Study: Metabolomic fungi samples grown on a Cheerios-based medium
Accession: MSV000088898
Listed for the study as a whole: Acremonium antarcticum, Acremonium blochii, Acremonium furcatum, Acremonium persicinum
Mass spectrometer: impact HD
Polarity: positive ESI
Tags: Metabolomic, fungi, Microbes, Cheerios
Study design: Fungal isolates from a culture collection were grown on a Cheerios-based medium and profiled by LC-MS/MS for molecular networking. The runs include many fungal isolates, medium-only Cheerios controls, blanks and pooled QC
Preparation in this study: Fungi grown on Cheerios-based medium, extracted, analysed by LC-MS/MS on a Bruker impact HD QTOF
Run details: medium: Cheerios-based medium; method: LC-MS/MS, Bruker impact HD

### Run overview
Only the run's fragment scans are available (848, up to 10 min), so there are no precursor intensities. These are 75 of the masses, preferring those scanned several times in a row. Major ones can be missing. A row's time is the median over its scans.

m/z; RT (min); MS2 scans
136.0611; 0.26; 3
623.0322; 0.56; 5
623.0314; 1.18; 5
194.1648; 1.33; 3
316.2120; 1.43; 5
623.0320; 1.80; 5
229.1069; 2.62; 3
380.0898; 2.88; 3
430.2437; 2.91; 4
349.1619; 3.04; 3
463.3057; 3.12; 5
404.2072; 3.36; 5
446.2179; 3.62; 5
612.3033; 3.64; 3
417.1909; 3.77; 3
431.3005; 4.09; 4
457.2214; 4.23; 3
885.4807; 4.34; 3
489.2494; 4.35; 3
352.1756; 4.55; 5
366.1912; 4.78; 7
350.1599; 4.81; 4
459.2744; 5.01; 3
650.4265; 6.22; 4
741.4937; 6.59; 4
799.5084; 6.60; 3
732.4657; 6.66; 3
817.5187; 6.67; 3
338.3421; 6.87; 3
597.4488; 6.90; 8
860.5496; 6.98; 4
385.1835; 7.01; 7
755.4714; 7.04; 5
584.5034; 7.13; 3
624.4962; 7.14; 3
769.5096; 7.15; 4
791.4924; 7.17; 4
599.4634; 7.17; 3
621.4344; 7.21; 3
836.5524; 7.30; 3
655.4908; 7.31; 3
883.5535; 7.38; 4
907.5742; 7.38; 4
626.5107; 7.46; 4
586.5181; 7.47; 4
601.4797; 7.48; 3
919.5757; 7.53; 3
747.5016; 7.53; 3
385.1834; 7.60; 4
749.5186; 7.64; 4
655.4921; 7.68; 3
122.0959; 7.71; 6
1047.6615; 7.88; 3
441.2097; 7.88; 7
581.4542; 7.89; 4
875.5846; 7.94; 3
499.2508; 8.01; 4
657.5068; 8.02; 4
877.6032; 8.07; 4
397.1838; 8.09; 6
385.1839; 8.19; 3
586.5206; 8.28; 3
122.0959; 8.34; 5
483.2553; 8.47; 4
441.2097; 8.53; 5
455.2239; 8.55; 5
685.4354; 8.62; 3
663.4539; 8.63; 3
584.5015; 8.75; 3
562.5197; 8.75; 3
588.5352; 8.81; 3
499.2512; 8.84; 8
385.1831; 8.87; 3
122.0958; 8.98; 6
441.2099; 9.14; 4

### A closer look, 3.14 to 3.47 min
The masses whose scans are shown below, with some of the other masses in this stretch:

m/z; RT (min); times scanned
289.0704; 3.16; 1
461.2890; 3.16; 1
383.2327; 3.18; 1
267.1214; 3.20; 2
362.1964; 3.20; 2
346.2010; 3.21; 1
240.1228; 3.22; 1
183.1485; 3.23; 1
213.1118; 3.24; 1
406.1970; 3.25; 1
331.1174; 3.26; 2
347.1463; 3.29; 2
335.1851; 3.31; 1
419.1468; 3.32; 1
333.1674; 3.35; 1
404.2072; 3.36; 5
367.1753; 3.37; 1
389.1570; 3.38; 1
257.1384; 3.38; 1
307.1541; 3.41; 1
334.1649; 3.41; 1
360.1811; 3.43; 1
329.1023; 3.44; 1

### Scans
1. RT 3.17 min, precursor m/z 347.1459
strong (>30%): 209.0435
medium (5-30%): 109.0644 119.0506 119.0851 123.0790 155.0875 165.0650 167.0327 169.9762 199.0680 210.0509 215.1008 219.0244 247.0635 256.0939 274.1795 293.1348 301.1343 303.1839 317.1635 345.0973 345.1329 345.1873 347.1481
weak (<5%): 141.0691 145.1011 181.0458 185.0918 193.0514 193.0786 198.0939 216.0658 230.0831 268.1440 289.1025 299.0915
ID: Tentative composition C17H24NaO6+. Estimated probability 0.73.
Fragment ions: 109.0644 C7H9O+; 119.0851 C9H11+; 123.0790 C8H11O+; 141.0691 C11H9+; 145.1011 C11H13+; 167.0327 C8H7O4+; 181.0458 C7H10NaO4+; 209.0435 C10H9O5+; 289.1025 C14H18NaO5+; 293.1348 C14H22NaO5+; 347.1481 C17H24NaO6+ (precursor)

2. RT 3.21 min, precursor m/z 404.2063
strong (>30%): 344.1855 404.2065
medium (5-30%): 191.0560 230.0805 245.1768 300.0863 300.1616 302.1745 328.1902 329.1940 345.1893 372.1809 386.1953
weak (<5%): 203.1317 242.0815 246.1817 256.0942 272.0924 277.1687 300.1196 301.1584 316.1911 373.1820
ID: Tentative composition C22H30NO6+. Estimated probability 0.53.
Fragment ions: 230.0805 C13H12NO3+; 245.1768 C16H23NO+•; 302.1745 C18H24NO3+; 328.1902 C20H26NO3+; 344.1855 C20H26NO4+; 386.1953 C22H28NO5+; 404.2065 C22H30NO6+ (precursor)

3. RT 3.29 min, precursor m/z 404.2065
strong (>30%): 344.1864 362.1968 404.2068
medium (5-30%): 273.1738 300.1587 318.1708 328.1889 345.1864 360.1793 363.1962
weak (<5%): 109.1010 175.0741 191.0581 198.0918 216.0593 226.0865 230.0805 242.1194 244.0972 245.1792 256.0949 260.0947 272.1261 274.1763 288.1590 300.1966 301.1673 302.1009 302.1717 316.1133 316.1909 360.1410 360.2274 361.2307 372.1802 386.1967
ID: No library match. No formula scored well. Losses from the precursor: CH4O to 372.1802. Low-mass fragments fit 109.1010 C8H13+.

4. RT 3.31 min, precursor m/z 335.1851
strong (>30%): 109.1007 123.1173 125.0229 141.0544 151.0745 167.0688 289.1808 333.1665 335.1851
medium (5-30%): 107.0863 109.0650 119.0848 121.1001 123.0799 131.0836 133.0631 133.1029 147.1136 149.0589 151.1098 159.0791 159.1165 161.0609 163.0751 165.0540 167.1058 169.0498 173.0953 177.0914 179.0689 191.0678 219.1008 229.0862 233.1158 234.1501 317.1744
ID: Likely formula C19H26O5 ([M+H]+, ion C19H27O5+). Estimated probability 0.72.
Fragment ions: 109.0650 C7H9O+; 109.1007 C8H13+; 119.0848 C9H11+; 121.1001 C9H13+; 123.0799 C8H11O+; 125.0229 C6H5O3+; 141.0544 C7H9O3+; 149.0589 C9H9O2+; 151.0745 C9H11O2+; 159.0791 C11H11O+; 159.1165 C12H15+; 163.0751 C10H11O2+; 165.0540 C9H9O3+; 167.0688 C9H11O3+; 167.1058 C10H15O2+; 169.0498 C8H9O4+; 173.0953 C12H13O+; 179.0689 C10H11O3+; 219.1008 C13H15O3+; 233.1158 C14H17O3+; 317.1744 C19H25O4+; 335.1851 C19H27O5+ (precursor)

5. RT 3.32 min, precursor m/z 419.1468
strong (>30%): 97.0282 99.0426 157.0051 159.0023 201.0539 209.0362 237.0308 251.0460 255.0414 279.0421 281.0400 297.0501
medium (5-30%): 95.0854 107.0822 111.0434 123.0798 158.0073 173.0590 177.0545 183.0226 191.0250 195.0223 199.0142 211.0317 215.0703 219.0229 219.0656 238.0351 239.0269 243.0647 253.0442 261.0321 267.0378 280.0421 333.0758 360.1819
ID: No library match. No formula scored well. Low-mass fragments fit 97.0282 C5H5O2+, 95.0854 C7H11+.

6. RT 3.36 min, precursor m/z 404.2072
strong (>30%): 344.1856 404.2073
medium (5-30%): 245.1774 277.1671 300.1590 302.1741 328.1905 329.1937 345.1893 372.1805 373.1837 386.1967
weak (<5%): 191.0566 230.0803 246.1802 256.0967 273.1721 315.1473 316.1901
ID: Tentative composition C22H30NO6+. Estimated probability 0.53.
Fragment ions: 230.0803 C13H12NO3+; 245.1774 C16H23NO+•; 256.0967 C15H14NO3+; 277.1671 C16H23NO3+•; 300.1590 C18H22NO3+; 302.1741 C18H24NO3+; 316.1901 C19H26NO3+; 328.1905 C20H26NO3+; 344.1856 C20H26NO4+; 372.1805 C21H26NO5+; 404.2073 C22H30NO6+ (precursor)

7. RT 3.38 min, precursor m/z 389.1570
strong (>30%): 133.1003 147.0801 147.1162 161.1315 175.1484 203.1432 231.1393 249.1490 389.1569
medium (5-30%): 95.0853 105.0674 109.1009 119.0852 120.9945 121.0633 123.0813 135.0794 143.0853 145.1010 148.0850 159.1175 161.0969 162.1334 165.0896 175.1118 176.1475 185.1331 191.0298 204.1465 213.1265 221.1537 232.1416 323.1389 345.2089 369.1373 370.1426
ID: Tentative composition C19H26NaO7+. Estimated probability 0.90.
Fragment ions: 95.0853 C7H11+; 109.1009 C8H13+; 119.0852 C9H11+; 133.1003 C10H13+; 135.0794 C9H11O+; 143.0853 C11H11+; 145.1010 C11H13+; 147.0801 C10H11O+; 147.1162 C11H15+; 161.1315 C12H17+; 165.0896 C10H13O2+; 175.1118 C12H15O+; 191.0298 C8H8NaO4+; 203.1432 C14H19O+; 213.1265 C15H17O+; 221.1537 C14H21O2+; 389.1569 C19H26NaO7+ (precursor)

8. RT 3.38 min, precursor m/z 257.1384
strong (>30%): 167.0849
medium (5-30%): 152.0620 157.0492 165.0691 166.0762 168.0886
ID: Likely formula C13H20O5 ([M+H]+, ion C13H21O5+). This scan alone may not settle the call. Estimated probability 0.90.
Ranked candidates for C13H20O5 [M+H]+: Nodulisporipyrone B, CCCCCC(O)C(O)c1cc(OC)cc(=O)o1: 0.41; Xylapyrone B, COc1cc(C(O)CCCCC(C)O)oc(=O)c1: 0.12; none of these: 0.47
Fragment ions: 152.0620 C12H8+•; 157.0492 C7H9O4+; 166.0762 C13H10+•; 167.0849 C13H11+

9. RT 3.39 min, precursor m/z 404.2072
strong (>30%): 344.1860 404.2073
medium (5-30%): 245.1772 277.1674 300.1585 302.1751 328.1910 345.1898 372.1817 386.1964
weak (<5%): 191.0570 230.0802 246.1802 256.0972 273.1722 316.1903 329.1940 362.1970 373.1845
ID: Tentative composition C22H30NO6+.

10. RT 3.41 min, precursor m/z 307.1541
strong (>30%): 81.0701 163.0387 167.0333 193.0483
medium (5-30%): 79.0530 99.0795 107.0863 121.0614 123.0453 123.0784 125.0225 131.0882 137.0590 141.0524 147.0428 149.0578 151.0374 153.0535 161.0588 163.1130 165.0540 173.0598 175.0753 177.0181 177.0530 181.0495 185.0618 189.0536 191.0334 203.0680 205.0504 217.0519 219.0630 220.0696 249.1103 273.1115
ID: Composition C17H23O5+; not identified further. Estimated probability 0.99.
Fragment ions: 79.0530 C6H7+; 81.0701 C6H9+; 99.0795 C6H11O+; 125.0225 C6H5O3+; 137.0590 C8H9O2+; 147.0428 C9H7O2+; 151.0374 C8H7O3+; 153.0535 C8H9O3+; 161.0588 C10H9O2+; 163.0387 C9H7O3+; 165.0540 C9H9O3+; 167.0333 C8H7O4+; 173.0598 C11H9O2+; 175.0753 C11H11O2+; 177.0181 C9H5O4+; 177.0530 C10H9O3+; 181.0495 C9H9O4+; 189.0536 C11H9O3+; 191.0334 C10H7O4+; 193.0483 C10H9O4+; 249.1103 C14H17O4+; 273.1115 C16H17O4+

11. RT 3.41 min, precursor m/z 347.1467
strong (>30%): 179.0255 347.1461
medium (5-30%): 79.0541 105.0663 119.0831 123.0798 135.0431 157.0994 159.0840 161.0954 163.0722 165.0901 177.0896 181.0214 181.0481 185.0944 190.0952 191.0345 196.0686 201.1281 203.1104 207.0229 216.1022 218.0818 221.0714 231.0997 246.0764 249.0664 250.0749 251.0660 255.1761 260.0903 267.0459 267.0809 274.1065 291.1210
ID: Tentative composition C17H24NaO6+.

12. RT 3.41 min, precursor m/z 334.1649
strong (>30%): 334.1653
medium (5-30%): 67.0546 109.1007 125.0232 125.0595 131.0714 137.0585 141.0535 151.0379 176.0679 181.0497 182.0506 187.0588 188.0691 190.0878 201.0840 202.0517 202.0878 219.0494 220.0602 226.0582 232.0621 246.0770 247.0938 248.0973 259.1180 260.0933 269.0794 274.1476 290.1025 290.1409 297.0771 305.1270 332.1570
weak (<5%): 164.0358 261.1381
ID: Tentative composition C18H24NO5+.

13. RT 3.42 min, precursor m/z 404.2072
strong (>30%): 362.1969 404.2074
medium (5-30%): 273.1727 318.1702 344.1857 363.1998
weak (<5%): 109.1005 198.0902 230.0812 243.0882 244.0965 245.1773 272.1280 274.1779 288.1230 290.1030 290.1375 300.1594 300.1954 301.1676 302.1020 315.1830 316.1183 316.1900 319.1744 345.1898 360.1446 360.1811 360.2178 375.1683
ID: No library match. No formula scored well. Losses from the precursor: C2H4O2 to 344.1857. Low-mass fragments fit 109.1005 C8H13+.

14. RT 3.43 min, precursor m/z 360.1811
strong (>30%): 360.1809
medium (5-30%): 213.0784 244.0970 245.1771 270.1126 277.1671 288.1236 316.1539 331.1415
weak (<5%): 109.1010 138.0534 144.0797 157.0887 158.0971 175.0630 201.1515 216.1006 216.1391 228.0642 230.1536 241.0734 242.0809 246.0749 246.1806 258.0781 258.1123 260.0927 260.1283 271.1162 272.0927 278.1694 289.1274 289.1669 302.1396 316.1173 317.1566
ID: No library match. No formula scored well. Low-mass fragments fit 144.0797 C10H10N+, 109.1010 C8H13+.

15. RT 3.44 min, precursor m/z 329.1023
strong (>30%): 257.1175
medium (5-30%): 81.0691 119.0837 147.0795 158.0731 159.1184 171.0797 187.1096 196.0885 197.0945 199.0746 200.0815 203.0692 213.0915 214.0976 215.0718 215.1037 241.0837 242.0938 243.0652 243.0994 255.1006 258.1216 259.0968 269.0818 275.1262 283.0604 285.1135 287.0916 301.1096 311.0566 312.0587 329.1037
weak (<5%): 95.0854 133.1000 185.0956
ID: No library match. No formula scored well. Losses from the precursor: C2H6O to 283.0604, C2H2O3 to 255.1006. Low-mass fragments fit 81.0691 C6H9+.

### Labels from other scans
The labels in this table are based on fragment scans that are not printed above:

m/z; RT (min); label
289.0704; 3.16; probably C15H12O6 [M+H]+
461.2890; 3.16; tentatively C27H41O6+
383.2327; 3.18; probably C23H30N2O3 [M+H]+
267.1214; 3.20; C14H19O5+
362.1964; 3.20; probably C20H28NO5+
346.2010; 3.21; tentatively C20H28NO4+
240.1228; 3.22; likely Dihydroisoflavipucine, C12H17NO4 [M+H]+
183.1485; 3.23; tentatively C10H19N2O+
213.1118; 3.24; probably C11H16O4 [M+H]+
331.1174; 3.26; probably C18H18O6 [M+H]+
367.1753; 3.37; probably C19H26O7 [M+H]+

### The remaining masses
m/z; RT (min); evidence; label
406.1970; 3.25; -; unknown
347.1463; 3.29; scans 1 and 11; tentatively C17H24NaO6+
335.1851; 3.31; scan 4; probably C19H26O5 [M+H]+
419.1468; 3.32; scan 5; unknown
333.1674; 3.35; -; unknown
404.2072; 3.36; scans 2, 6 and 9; tentatively C22H30NO6+
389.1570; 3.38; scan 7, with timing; probably [M+Na]+ of the molecule that gives 367.1753 (C19H26O7)
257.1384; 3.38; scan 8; probably C13H20O5 [M+H]+
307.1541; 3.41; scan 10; C17H23O5+
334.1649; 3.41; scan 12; tentatively C18H24NO5+
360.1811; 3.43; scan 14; unknown
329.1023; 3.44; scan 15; unknown

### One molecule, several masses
- At 3.37 min, 2 masses probably come from one molecule, C19H26O7: 367.1753 [M+H]+ and 389.1570 [M+Na]+.